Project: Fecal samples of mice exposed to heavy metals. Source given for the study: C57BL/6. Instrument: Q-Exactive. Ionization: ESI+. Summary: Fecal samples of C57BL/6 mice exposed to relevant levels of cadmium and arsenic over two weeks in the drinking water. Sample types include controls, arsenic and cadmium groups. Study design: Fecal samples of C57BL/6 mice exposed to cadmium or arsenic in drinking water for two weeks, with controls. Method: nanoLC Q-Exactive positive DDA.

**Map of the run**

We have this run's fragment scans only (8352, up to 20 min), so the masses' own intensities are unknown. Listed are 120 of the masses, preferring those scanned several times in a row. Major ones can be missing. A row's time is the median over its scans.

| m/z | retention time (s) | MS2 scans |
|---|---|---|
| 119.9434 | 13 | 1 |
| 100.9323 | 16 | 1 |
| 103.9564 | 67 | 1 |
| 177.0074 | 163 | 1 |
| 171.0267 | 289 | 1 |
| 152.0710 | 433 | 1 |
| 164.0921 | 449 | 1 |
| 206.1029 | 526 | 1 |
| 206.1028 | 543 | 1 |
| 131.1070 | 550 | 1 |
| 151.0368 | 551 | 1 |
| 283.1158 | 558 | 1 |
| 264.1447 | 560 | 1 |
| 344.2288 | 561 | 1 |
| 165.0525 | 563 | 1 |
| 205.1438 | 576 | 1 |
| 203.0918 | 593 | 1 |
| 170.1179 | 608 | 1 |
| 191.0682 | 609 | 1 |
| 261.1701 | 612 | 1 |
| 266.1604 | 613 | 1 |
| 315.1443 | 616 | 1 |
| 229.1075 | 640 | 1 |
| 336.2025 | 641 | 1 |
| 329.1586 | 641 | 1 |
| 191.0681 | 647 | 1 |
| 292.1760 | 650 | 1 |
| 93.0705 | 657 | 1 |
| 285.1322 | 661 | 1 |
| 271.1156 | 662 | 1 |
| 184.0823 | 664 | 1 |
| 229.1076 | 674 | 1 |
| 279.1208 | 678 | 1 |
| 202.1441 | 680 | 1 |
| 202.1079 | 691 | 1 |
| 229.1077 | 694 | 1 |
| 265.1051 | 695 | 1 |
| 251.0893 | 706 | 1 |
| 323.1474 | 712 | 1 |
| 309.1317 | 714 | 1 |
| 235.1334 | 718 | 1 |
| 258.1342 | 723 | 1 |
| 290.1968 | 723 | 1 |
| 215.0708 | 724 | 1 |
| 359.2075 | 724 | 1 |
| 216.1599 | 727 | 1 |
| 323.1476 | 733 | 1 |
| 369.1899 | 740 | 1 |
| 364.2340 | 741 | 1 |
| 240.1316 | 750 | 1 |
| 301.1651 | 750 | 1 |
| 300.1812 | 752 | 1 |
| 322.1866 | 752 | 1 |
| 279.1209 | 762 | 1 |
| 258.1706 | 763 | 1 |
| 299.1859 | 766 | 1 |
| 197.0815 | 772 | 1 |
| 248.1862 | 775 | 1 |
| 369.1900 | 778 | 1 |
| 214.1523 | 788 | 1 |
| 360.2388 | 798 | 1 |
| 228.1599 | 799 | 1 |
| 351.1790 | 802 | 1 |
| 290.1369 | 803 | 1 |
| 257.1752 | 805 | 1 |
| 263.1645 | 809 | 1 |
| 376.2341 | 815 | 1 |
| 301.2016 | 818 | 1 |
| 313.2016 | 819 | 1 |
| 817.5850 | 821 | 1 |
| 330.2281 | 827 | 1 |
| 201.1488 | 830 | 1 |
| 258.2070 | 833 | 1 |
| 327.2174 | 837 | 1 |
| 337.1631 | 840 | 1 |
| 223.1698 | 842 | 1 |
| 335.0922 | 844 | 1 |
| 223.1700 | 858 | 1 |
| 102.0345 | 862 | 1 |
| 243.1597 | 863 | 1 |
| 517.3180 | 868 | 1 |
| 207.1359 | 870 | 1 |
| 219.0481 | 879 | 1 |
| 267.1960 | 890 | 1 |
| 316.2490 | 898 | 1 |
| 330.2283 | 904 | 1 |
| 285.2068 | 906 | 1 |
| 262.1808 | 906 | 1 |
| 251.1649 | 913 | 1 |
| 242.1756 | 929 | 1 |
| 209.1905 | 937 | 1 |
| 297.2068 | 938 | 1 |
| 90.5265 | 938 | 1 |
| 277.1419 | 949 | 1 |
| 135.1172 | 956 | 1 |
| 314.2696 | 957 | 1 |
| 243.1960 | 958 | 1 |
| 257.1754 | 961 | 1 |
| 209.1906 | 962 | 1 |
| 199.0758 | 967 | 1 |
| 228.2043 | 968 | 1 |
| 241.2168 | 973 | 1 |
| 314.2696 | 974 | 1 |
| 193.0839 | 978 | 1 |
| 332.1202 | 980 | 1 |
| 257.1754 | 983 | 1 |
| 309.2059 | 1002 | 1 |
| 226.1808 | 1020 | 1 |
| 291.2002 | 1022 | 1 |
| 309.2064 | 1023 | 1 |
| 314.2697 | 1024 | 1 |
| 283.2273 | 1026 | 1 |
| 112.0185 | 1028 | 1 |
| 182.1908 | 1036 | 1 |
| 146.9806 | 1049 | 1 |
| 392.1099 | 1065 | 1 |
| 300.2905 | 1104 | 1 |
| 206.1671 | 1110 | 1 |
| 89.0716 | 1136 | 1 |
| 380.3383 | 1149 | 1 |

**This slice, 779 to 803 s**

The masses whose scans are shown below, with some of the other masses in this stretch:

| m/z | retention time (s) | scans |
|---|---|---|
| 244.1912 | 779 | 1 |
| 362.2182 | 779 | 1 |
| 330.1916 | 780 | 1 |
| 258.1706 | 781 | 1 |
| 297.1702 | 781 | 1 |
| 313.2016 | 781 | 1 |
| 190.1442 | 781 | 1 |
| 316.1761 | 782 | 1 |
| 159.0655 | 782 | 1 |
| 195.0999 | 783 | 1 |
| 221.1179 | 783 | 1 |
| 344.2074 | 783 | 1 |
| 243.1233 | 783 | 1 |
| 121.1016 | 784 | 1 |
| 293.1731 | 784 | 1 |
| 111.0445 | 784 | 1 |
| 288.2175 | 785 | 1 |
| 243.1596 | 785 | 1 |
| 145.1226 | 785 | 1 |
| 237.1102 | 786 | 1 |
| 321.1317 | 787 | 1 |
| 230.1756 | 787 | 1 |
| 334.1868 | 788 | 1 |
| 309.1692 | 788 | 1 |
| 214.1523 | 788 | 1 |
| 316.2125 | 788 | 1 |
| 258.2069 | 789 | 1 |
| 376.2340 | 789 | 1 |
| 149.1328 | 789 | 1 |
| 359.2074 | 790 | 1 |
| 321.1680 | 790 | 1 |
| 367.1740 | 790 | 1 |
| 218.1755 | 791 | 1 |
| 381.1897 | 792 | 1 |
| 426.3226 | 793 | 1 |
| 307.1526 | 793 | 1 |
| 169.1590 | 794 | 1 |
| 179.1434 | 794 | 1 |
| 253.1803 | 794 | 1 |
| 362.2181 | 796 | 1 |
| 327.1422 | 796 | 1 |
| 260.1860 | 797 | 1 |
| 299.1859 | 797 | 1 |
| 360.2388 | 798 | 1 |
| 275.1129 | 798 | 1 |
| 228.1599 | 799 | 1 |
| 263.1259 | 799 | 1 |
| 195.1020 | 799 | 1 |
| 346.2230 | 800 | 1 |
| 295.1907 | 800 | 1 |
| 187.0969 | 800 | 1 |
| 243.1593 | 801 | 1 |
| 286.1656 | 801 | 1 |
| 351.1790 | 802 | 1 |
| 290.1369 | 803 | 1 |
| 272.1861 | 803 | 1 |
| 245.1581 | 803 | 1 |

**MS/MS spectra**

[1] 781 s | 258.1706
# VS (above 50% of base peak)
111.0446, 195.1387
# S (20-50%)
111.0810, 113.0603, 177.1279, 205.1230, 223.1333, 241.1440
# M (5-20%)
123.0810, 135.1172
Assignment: The ion is C13H24NO4+. Confidence 1.00.
Peaks: 241.1440 C13H21O4+ (NH3 lost) | 223.1333 C13H19O3+ (H2O + NH3 lost) | 205.1230 C13H17O2+ (2 H2O + NH3 lost) | 195.1387 C12H19O2+ (CH5NO2 lost) | 177.1279 C12H17O+ | 135.1172 C10H15+ | 113.0603 C6H9O2+ | 111.0810 C7H11O+ | 111.0446 C6H7O2+

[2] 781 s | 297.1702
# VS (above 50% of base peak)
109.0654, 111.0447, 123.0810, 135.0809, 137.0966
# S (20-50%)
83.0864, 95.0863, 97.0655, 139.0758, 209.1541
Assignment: The ion is C16H25O5+. Confidence 0.99.
Peaks: 209.1541 C13H21O2+ (C3H4O3 lost) | 139.0758 C8H11O2+ | 137.0966 C9H13O+ | 135.0809 C9H11O+ | 111.0447 C6H7O2+ | 109.0654 C7H9O+ | 97.0655 C6H9O+ | 95.0863 C7H11+ | 83.0864 C6H11+

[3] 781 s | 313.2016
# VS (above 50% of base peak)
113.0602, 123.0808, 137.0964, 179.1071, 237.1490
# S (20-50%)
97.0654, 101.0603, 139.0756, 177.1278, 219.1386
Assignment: Ion C17H29O5+, likely [M+H]+ of C17H28O5; structure open. Confidence 0.82.
Peaks: 237.1490 C14H21O3+ (C3H8O2 lost) | 219.1386 C14H19O2+ | 179.1071 C11H15O2+ | 177.1278 C12H17O+ | 139.0756 C8H11O2+ | 137.0964 C9H13O+ | 113.0602 C6H9O2+ | 101.0603 C5H9O2+ | 97.0654 C6H9O+

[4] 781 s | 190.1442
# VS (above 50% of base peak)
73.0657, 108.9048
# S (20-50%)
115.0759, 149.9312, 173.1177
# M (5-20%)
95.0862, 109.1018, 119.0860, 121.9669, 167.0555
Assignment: Ion C9H20NO3+, likely [M+NH4]+ of C9H16O3; structure open. Confidence 0.99.
Peaks: 173.1177 C9H17O3+ (NH3 lost) | 119.0860 C9H11+ | 115.0759 C6H11O2+ (C3H9NO lost) | 109.1018 C8H13+ | 95.0862 C7H11+ | 73.0657 C4H9O+

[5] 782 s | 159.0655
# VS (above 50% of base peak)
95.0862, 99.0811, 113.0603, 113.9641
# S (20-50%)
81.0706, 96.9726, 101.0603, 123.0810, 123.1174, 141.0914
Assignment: Ion C7H11O4+, likely [M+H]+ of C7H10O4; structure open.

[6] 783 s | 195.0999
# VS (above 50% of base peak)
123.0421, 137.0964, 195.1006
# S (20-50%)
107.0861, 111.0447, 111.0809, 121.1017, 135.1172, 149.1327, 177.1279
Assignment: Ion C9H16NaO3+, likely [M+Na]+ of C9H16O3; structure open. Another ion of the same compound would help confirm this. Confidence 0.82.
Peaks: 195.1006 C9H16NaO3+ precursor | 137.0964 C9H13O+ | 123.0421 C5H8NaO2+ (C4H8O lost) | 121.1017 C9H13+ | 111.0809 C7H11O+ (C2H5NaO2 lost) | 111.0447 C6H7O2+ | 107.0861 C8H11+

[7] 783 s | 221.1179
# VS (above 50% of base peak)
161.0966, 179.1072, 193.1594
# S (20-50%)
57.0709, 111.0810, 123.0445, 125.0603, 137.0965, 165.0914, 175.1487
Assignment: The ion is C13H17O3+. Confidence 1.00.
Peaks: 179.1072 C11H15O2+ (C2H2O lost) | 165.0914 C10H13O2+ (C3H4O lost) | 161.0966 C11H13O+ (C2H4O2 lost) | 137.0965 C9H13O+ (C4H4O2 lost) | 125.0603 C7H9O2+ (C6H8O lost) | 123.0445 C7H7O2+ (C6H10O lost) | 111.0810 C7H11O+ | 57.0709 C4H9+

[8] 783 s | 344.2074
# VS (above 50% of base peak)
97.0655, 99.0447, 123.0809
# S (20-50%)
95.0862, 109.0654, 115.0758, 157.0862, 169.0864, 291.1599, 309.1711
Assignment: Ion C17H30NO6+, likely [M+NH4]+ of C17H26O6; structure open. Confidence 0.89.
Peaks: 309.1711 C17H25O5+ (H2O + NH3 lost) | 291.1599 C17H23O4+ (2 H2O + NH3 lost) | 169.0864 C9H13O3+ | 157.0862 C8H13O3+ | 115.0758 C6H11O2+ | 109.0654 C7H9O+ | 99.0447 C5H7O2+ | 97.0655 C6H9O+ | 95.0862 C7H11+

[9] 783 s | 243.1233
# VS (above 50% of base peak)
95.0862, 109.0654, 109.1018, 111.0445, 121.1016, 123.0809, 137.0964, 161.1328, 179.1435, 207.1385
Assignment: Ion C12H19O5+, likely [M+H]+ of C12H18O5; structure open. Confidence 0.79.
Peaks: 137.0964 C9H13O+ | 121.1016 C9H13+ | 111.0445 C6H7O2+ | 109.1018 C8H13+ | 109.0654 C7H9O+ | 95.0862 C7H11+

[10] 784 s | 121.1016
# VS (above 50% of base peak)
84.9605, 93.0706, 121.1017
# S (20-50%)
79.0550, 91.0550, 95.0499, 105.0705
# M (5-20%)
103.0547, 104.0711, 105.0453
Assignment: The ion is C9H13+. Confidence 1.00.
Candidates for C9H14O [M+H-H2O]+, with the chance of each: 2-methylocta-3,5,7-trien-2-ol, C=CC=CC=CC(C)(C)O, p=6% | nona-3,5,7-trien-2-ol, CC=CC=CC=CC(C)O, p=6% | 2,6-dimethylhept-5-en-3-yn-2-ol, CC(C)=CC#CC(C)(C)O, p=4% | other, p=84%
Peaks: 121.1017 C9H13+ precursor | 105.0705 C8H9+ (CH4 lost) | 93.0706 C7H9+ (C2H4 lost) | 91.0550 C7H7+ (C2H6 lost) | 79.0550 C6H7+ (C3H6 lost)

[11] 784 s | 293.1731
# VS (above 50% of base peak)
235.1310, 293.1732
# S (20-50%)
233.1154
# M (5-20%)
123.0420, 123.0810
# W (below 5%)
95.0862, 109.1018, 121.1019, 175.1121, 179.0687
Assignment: Ion formula probably C15H26NaO4+. Confidence 0.65.
Peaks: 293.1732 C15H26NaO4+ precursor | 235.1310 C12H20NaO3+ (C3H6O lost) | 233.1154 C12H18NaO3+ (C3H8O lost) | 179.0687 C8H12NaO3+ | 175.1121 C12H15O+ | 123.0420 C5H8NaO2+ | 109.1018 C8H13+

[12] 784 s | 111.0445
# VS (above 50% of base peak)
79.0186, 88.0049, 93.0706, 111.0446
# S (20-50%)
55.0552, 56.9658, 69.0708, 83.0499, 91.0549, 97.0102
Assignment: Ion C6H7O2+, likely [M+H]+ of C6H6O2; structure open.

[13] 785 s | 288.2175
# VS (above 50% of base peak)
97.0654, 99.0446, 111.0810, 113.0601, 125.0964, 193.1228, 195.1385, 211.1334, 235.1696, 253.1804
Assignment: Ion C15H30NO4+, likely [M+NH4]+ of C15H26O4; structure open. Confidence 0.93.
Peaks: 253.1804 C15H25O3+ (H2O + NH3 lost) | 235.1696 C15H23O2+ (2 H2O + NH3 lost) | 211.1334 C12H19O3+ | 195.1385 C12H19O2+ | 193.1228 C12H17O2+ | 125.0964 C8H13O+ | 113.0601 C6H9O2+ | 111.0810 C7H11O+ | 99.0446 C5H7O2+ | 97.0654 C6H9O+

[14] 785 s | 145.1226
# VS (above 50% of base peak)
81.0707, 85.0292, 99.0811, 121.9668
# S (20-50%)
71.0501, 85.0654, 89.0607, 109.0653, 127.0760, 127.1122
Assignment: Ion C8H17O2+, likely [M+H]+ of C8H16O2; structure open. Confidence 0.98.
Peaks: 127.1122 C8H15O+ (H2O lost) | 99.0811 C6H11O+ (C2H6O lost) | 85.0654 C5H9O+ (C3H8O lost) | 81.0707 C6H9+ | 71.0501 C4H7O+ (C4H10O lost)

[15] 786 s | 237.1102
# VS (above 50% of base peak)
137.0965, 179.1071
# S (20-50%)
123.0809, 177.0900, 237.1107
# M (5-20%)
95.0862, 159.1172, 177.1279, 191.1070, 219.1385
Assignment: Ion formula probably C11H18NaO4+. Confidence 0.59.
Peaks: 237.1107 C11H18NaO4+ precursor | 179.1071 C11H15O2+ | 177.0900 C9H14NaO2+ (C2H4O2 lost) | 137.0965 C9H13O+ | 95.0862 C7H11+

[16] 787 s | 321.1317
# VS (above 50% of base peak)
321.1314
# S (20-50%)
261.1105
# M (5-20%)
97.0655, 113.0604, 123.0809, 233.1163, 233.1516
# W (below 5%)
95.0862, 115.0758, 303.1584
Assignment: Ion C15H22NaO6+, likely [M+Na]+ of C15H22O6; structure open. Confidence 0.76.
Peaks: 321.1314 C15H22NaO6+ precursor | 261.1105 C13H18NaO4+ (C2H4O2 lost) | 233.1516 C13H22NaO2+ (C2O4 lost) | 233.1163 C12H18NaO3+ (C3H4O3 lost) | 115.0758 C6H11O2+ | 113.0604 C6H9O2+ | 97.0655 C6H9O+ | 95.0862 C7H11+

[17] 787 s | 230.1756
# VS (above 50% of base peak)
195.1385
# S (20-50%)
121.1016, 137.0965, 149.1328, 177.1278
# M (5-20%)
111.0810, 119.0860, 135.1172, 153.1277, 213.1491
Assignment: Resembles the [M+NH4]+ spectrum of 2-((1S)-1-Hydroxypentyl)-4-methoxy-2,3-dihydropyran-6-one (CCCCC(O)C1CC(OC)=CC(=O)O1, m/z 232.1543); the precursor differs by +CH2 -O. That gives C12H20O3 ([M+NH4]+). The scaffold is a hypothesis.
Peaks: 213.1491 C12H21O3+ (NH3 lost) | 195.1385 C12H19O2+ (H2O + NH3 lost) | 177.1278 C12H17O+ (2 H2O + NH3 lost) | 153.1277 C10H17O+ (C2H7NO2 lost) | 149.1328 C11H17+ | 137.0965 C9H13O+ | 135.1172 C10H15+ | 121.1016 C9H13+ | 119.0860 C9H11+ | 111.0810 C7H11O+

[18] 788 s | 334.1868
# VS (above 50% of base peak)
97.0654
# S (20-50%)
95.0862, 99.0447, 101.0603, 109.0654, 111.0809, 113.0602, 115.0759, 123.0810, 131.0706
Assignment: Ion C15H28NO7+, likely [M+NH4]+ of C15H24O7; structure open. Confidence 0.90.
Candidates for C15H24O7 [M+NH4]+, with the chance of each: CC1(C)OCC(C2OC(C)(C)OC2C2OC(C)(C)OC2=O)O1, p=11% | other, p=89%
Peaks: 131.0706 C6H11O3+ | 115.0759 C6H11O2+ | 113.0602 C6H9O2+ | 111.0809 C7H11O+ | 109.0654 C7H9O+ | 101.0603 C5H9O2+ | 99.0447 C5H7O2+ | 97.0654 C6H9O+ | 95.0862 C7H11+

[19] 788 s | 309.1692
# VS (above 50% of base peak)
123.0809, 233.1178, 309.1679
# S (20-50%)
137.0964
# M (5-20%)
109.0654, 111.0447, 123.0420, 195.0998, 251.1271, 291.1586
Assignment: Losses from the precursor: H2O to 291.1586. By mass alone: 111.0447 C6H7O2+, 109.0654 C7H9O+. No formula scored well. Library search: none.

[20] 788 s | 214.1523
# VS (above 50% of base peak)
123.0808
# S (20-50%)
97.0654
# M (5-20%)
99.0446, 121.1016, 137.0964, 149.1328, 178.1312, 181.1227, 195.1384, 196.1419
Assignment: Ion C12H21O3+, likely [M+H]+ of C12H20O3; structure open. The selected precursor is its M+1 isotope peak. Confidence 0.87.

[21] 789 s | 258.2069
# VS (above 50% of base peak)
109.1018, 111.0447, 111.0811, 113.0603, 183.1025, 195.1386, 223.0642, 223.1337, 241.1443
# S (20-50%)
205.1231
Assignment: Ion C14H28NO3+, likely [M+NH4]+ of C14H24O3; structure open. Confidence 0.75.
Peaks: 195.1386 C12H19O2+ | 113.0603 C6H9O2+ | 111.0811 C7H11O+ | 111.0447 C6H7O2+ | 109.1018 C8H13+

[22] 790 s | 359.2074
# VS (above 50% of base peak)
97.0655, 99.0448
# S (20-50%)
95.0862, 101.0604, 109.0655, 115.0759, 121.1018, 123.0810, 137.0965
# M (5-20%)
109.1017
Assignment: The ion is C18H31O7+. Confidence 0.90.
Peaks: 137.0965 C9H13O+ | 121.1018 C9H13+ | 115.0759 C6H11O2+ | 109.1017 C8H13+ | 109.0655 C7H9O+ | 101.0604 C5H9O2+ | 99.0448 C5H7O2+ | 97.0655 C6H9O+ | 95.0862 C7H11+

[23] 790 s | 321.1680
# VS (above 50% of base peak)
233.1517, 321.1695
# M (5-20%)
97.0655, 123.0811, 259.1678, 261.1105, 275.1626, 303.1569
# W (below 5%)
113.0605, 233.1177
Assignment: Ion C16H26NaO5+, likely [M+Na]+ of C16H26O5; structure open. Confidence 0.91.
Candidates for C16H26O5 [M+Na]+, with the chance of each: CC1CCC2(C)C(C)C(O)OC3OC4(C)CCC1C32OO4, p=13% | CC1CCC2C(C)C(O)OC3OC4(C)CCC1C32COO4, p=7% | CC1CCC2C(C)C(O)OC3OC4(C)CCCC1C32OO4, p=3% | other, p=77%
Peaks: 321.1695 C16H26NaO5+ precursor | 275.1626 C15H24NaO3+ (CH2O2 lost) | 261.1105 C13H18NaO4+ (C3H8O lost) | 259.1678 C15H24NaO2+ (CH2O3 lost) | 233.1517 C13H22NaO2+ (C3H4O3 lost) | 233.1177 C14H17O3+ | 113.0605 C6H9O2+ | 97.0655 C6H9O+

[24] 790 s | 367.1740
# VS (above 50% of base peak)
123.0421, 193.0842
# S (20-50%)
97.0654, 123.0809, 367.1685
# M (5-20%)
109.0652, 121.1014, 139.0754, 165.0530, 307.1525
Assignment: Ion formula probably C17H28NaO7+. Another ion of the same compound would help confirm this. Confidence 0.51.
Peaks: 307.1525 C15H24NaO5+ (C2H4O2 lost) | 193.0842 C9H14NaO3+ | 165.0530 C7H10NaO3+ | 139.0754 C8H11O2+ | 123.0421 C5H8NaO2+ | 121.1014 C9H13+ | 109.0652 C7H9O+ | 97.0654 C6H9O+

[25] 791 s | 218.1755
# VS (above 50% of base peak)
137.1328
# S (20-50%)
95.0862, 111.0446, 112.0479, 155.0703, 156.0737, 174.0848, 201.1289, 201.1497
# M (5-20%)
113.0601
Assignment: The ion is C11H24NO3+. Confidence 0.94.
Peaks: 201.1497 C11H21O3+ (NH3 lost) | 137.1328 C10H17+ | 113.0601 C6H9O2+ | 111.0446 C6H7O2+ | 95.0862 C7H11+

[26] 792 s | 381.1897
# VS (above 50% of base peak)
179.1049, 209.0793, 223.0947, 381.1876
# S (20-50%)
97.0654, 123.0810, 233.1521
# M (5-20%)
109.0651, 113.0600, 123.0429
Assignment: By mass alone: 97.0654 C6H9O+. Ranked ion formulas (unconfirmed): C18H30NaO7+, score 0.12. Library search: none.

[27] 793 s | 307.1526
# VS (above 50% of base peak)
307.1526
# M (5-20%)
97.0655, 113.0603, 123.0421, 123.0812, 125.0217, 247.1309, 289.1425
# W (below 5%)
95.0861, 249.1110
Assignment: Ion C15H24NaO5+, likely [M+Na]+ of C15H24O5; structure open. Confidence 0.84.
Candidates for C15H24O5 [M+Na]+, with the chance of each: CC1CCC2C(C)CCC3C(C)C(=O)OC(O1)C23OO, p=19% | Dihydroartemisinin, CC1CCC2C(C)C(O)OC3OC4(C)CCC1C32OO4, p=5% | CCC12OC3(O)C(C)C(OC(C(C)C=O)(O1)C3C)C2C, p=3% | other, p=73%
Peaks: 307.1526 C15H24NaO5+ precursor | 289.1425 C15H22NaO4+ (H2O lost) | 249.1110 C12H18NaO4+ (C3H6O lost) | 247.1309 C13H20NaO3+ (C2H4O2 lost) | 125.0217 C4H6NaO3+ | 123.0421 C5H8NaO2+ | 113.0603 C6H9O2+ | 97.0655 C6H9O+ | 95.0861 C7H11+

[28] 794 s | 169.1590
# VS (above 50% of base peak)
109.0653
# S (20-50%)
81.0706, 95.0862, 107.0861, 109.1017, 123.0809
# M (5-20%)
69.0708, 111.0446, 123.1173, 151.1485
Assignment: Ion C11H21O+, likely [M+H]+ of C11H20O; structure open. Confidence 0.87.
Candidates for C11H20O [M+H]+, with the chance of each: 4,8-Dimethylnona-3,7-dien-2-ol, CC(C)=CCCC(C)=CC(C)O, p=9% | 5,7-dimethylnon-5-en-2-one, CCC(C)C=C(C)CCC(C)=O, p=7% | 6,8-dimethylnon-5-en-2-one, CC(=O)CCC=C(C)CC(C)C, p=6% | 5-methyldec-5-en-2-one, CCCCC=C(C)CCC(C)=O, p=6% | other, p=72%
Peaks: 151.1485 C11H19+ (H2O lost) | 123.1173 C9H15+ (C2H6O lost) | 109.1017 C8H13+ (C3H8O lost) | 107.0861 C8H11+ | 95.0862 C7H11+ (C4H10O lost) | 81.0706 C6H9+ (C5H12O lost) | 69.0708 C5H9+

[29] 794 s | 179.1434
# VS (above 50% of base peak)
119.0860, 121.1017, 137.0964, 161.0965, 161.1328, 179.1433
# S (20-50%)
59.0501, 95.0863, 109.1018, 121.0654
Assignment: The ion is C12H19O+. Confidence 1.00.
Peaks: 179.1433 C12H19O+ precursor | 161.1328 C12H17+ (H2O lost) | 137.0964 C9H13O+ (C3H6 lost) | 121.1017 C9H13+ (C3H6O lost) | 121.0654 C8H9O+ (C4H10 lost) | 119.0860 C9H11+ (C3H8O lost) | 109.1018 C8H13+ (C4H6O lost) | 95.0863 C7H11+ (C5H8O lost) | 59.0501 C3H7O+

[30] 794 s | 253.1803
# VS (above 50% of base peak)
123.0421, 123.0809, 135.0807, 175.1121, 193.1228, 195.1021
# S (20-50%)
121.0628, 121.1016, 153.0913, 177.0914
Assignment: Ion C15H25O3+, likely [M+H]+ of C15H24O3; structure open. Confidence 0.82.
Peaks: 195.1021 C11H15O3+ (C4H10 lost) | 193.1228 C12H17O2+ (C3H8O lost) | 175.1121 C12H15O+ | 153.0913 C9H13O2+ | 135.0807 C9H11O+ | 121.1016 C9H13+

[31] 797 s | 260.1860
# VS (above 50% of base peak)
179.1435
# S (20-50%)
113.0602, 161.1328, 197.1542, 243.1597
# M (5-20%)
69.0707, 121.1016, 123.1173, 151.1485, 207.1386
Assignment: The ion is C13H26NO4+. Confidence 1.00.
Peaks: 243.1597 C13H23O4+ (NH3 lost) | 207.1386 C13H19O2+ (2 H2O + NH3 lost) | 197.1542 C12H21O2+ (CH5NO2 lost) | 179.1435 C12H19O+ | 161.1328 C12H17+ | 151.1485 C11H19+ | 123.1173 C9H15+ | 121.1016 C9H13+ | 113.0602 C6H9O2+ | 69.0707 C5H9+

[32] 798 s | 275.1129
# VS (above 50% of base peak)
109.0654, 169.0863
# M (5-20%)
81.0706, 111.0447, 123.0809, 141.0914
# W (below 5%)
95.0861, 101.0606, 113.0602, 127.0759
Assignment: Ion formula probably C12H19O7+. Confidence 0.65.
Peaks: 169.0863 C9H13O3+ | 141.0914 C8H13O2+ | 127.0759 C7H11O2+ | 113.0602 C6H9O2+ | 111.0447 C6H7O2+ | 109.0654 C7H9O+ | 101.0606 C5H9O2+ | 95.0861 C7H11+ | 81.0706 C6H9+

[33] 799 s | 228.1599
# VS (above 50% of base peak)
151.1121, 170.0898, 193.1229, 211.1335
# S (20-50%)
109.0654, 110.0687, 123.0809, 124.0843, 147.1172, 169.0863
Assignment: Ion C12H22NO3+, likely [M+NH4]+ of C12H18O3; structure open. Confidence 0.99.
Peaks: 211.1335 C12H19O3+ (NH3 lost) | 193.1229 C12H17O2+ (H2O + NH3 lost) | 169.0863 C9H13O3+ (C3H9N lost) | 151.1121 C10H15O+ (C2H7NO2 lost) | 147.1172 C11H15+ | 109.0654 C7H9O+

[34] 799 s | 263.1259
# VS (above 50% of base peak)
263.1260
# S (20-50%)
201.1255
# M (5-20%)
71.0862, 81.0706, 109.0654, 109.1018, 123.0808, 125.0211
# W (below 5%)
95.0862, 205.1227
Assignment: Ion C13H20NaO4+, likely [M+Na]+ of C13H20O4; structure open. Confidence 0.99.
Peaks: 263.1260 C13H20NaO4+ precursor | 205.1227 C13H17O2+ | 201.1255 C12H18NaO+ (CH2O3 lost) | 125.0211 C4H6NaO3+ | 109.1018 C8H13+ | 109.0654 C7H9O+ | 95.0862 C7H11+ | 81.0706 C6H9+ | 71.0862 C5H11+

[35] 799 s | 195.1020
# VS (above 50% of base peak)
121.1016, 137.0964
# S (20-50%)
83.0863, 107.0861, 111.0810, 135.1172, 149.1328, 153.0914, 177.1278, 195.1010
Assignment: Ion C11H15O3+, likely [M+H]+ of C11H14O3; structure open. Confidence 0.95.
Peaks: 195.1010 C11H15O3+ precursor | 153.0914 C9H13O2+ (C2H2O lost) | 137.0964 C9H13O+ (C2H2O2 lost) | 121.1016 C9H13+ (C2H2O3 lost) | 111.0810 C7H11O+ (C4H4O2 lost) | 107.0861 C8H11+ (C3H4O3 lost) | 83.0863 C6H11+

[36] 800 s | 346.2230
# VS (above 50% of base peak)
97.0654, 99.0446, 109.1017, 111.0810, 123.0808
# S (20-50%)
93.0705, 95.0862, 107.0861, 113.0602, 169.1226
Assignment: Ion C17H32NO6+, likely [M+NH4]+ of C17H28O6; structure open. Confidence 0.86.
Peaks: 169.1226 C10H17O2+ | 113.0602 C6H9O2+ | 111.0810 C7H11O+ | 109.1017 C8H13+ | 107.0861 C8H11+ | 99.0446 C5H7O2+ | 97.0654 C6H9O+ | 95.0862 C7H11+ | 93.0705 C7H9+

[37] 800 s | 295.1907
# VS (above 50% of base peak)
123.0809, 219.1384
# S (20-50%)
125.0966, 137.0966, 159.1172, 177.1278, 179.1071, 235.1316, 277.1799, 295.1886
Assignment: The ion is C17H27O4+. Confidence 0.99.
Peaks: 219.1384 C14H19O2+ (C3H8O2 lost) | 179.1071 C11H15O2+ | 177.1278 C12H17O+ | 159.1172 C12H15+ | 137.0966 C9H13O+ | 125.0966 C8H13O+

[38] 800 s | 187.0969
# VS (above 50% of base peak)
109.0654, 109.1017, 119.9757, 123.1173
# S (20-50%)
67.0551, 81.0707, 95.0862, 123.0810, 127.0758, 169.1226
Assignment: Ion C9H15O4+, likely [M+H]+ of C9H14O4; structure open. Confidence 0.88.
Peaks: 127.0758 C7H11O2+ (C2H4O2 lost) | 109.1017 C8H13+ (CH2O4 lost) | 109.0654 C7H9O+ (C2H6O3 lost) | 95.0862 C7H11+ (C2H4O4 lost) | 81.0707 C6H9+ | 67.0551 C5H7+

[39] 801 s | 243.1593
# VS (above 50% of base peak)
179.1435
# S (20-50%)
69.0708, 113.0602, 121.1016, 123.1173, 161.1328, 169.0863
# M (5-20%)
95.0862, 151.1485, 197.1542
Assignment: The ion is C13H23O4+. Confidence 1.00.
Peaks: 197.1542 C12H21O2+ (CH2O2 lost) | 179.1435 C12H19O+ (CH2O2 + H2O lost) | 169.0863 C9H13O3+ (C4H10O lost) | 161.1328 C12H17+ | 151.1485 C11H19+ (C2H4O4 lost) | 123.1173 C9H15+ | 121.1016 C9H13+ | 113.0602 C6H9O2+ | 95.0862 C7H11+ | 69.0708 C5H9+

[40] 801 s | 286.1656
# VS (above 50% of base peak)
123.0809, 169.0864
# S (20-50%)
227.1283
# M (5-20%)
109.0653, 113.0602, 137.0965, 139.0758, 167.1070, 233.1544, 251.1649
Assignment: Ion C14H24NO5+, likely [M+NH4]+ of C14H20O5; structure open. Confidence 0.91.
Peaks: 227.1283 C12H19O4+ (C2H5NO lost) | 169.0864 C9H13O3+ | 167.1070 C10H15O2+ | 139.0758 C8H11O2+ | 137.0965 C9H13O+ | 113.0602 C6H9O2+ | 109.0653 C7H9O+

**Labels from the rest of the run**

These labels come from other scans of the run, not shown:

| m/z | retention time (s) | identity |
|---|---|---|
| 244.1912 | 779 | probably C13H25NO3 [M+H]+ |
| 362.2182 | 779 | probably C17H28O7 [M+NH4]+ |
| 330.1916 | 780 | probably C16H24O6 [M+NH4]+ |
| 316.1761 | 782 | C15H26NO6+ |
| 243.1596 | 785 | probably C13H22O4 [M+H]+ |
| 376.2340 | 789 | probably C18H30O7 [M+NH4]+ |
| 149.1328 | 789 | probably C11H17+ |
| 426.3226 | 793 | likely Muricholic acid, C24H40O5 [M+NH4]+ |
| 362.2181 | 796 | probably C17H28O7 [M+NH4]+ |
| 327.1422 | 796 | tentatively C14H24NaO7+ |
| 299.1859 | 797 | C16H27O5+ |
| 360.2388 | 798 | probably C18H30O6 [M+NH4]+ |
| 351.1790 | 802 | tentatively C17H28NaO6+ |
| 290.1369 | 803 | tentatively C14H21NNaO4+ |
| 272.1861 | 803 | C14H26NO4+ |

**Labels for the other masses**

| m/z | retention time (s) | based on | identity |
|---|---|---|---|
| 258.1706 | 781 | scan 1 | C13H24NO4+ |
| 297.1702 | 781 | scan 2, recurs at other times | C16H25O5+ (perhaps background, or a peak's tail) |
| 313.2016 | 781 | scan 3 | probably C17H28O5 [M+H]+ |
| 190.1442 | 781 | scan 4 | probably C9H16O3 [M+NH4]+ |
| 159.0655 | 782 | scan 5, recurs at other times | probably C7H10O4 [M+H]+ (perhaps background, or a peak's tail) |
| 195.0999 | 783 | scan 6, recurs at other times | probably C9H16O3 [M+Na]+ (perhaps background, or a peak's tail) |
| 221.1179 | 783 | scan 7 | C13H17O3+ |
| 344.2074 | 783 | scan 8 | probably C17H26O6 [M+NH4]+ |
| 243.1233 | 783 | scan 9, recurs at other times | probably C12H18O5 [M+H]+ (perhaps background, or a peak's tail) |
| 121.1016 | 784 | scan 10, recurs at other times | C9H13+ (perhaps background, or a peak's tail) |
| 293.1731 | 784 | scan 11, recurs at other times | tentatively C15H26NaO4+ (perhaps background, or a peak's tail) |
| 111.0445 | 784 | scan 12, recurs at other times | probably C6H6O2 [M+H]+ (perhaps background, or a peak's tail) |
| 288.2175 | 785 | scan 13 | probably C15H26O4 [M+NH4]+ |
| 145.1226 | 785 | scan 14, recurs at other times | probably C8H16O2 [M+H]+ (perhaps background, or a peak's tail) |
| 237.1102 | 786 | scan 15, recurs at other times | tentatively C11H18NaO4+ (perhaps background, or a peak's tail) |
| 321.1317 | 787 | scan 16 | probably C15H22O6 [M+Na]+ |
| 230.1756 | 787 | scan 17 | probably C12H20O3 [M+NH4]+ |
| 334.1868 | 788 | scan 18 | probably C15H24O7 [M+NH4]+ |
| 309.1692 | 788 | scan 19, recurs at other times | unknown (perhaps background, or a peak's tail) |
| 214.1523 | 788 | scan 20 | perhaps an isotope peak of C12H21O3+ |
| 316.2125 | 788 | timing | probably [M+NH4]+ of the molecule that gives 321.1680 (C16H26O5) |
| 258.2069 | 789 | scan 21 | probably C14H24O3 [M+NH4]+ |
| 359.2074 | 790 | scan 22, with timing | probably [M+H]+ of the molecule that gives 376.2340 (C18H30O7) |
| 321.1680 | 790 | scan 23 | probably C16H26O5 [M+Na]+ |
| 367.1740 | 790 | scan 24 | tentatively C17H28NaO7+, in a PEG-type series, so probably a contaminant |
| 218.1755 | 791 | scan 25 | C11H24NO3+ |
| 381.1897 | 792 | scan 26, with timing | probably [M+Na]+ of the molecule that gives 376.2340 (C18H30O7) |
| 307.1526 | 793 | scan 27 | probably C15H24O5 [M+Na]+ |
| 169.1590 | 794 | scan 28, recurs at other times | probably C11H20O [M+H]+ (perhaps background, or a peak's tail) |
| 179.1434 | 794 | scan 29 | C12H19O+ |
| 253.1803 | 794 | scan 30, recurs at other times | probably C15H24O3 [M+H]+ (perhaps background, or a peak's tail) |
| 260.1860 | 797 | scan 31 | C13H26NO4+ |
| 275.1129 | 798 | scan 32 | tentatively C12H19O7+ |
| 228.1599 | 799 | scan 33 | probably C12H18O3 [M+NH4]+ |
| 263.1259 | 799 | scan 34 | probably C13H20O4 [M+Na]+ |
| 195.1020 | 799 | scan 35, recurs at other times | probably C11H14O3 [M+H]+ (perhaps background, or a peak's tail) |
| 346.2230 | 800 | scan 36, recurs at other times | probably C17H28O6 [M+NH4]+ (perhaps background, or a peak's tail) |
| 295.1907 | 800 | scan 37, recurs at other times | C17H27O4+ (perhaps background, or a peak's tail) |
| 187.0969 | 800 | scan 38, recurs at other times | probably C9H14O4 [M+H]+ (perhaps background, or a peak's tail) |
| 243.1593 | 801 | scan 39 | C13H23O4+ |
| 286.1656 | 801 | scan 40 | probably C14H20O5 [M+NH4]+ |
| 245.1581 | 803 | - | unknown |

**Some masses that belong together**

- At 789 s, 3 masses probably come from one molecule, C18H30O7: 376.2340 [M+NH4]+, 359.2074 [M+H]+ and 381.1897 [M+Na]+.
- At 790 s, 2 masses probably come from one molecule, C16H26O5: 321.1680 [M+Na]+ and 316.2125 [M+NH4]+.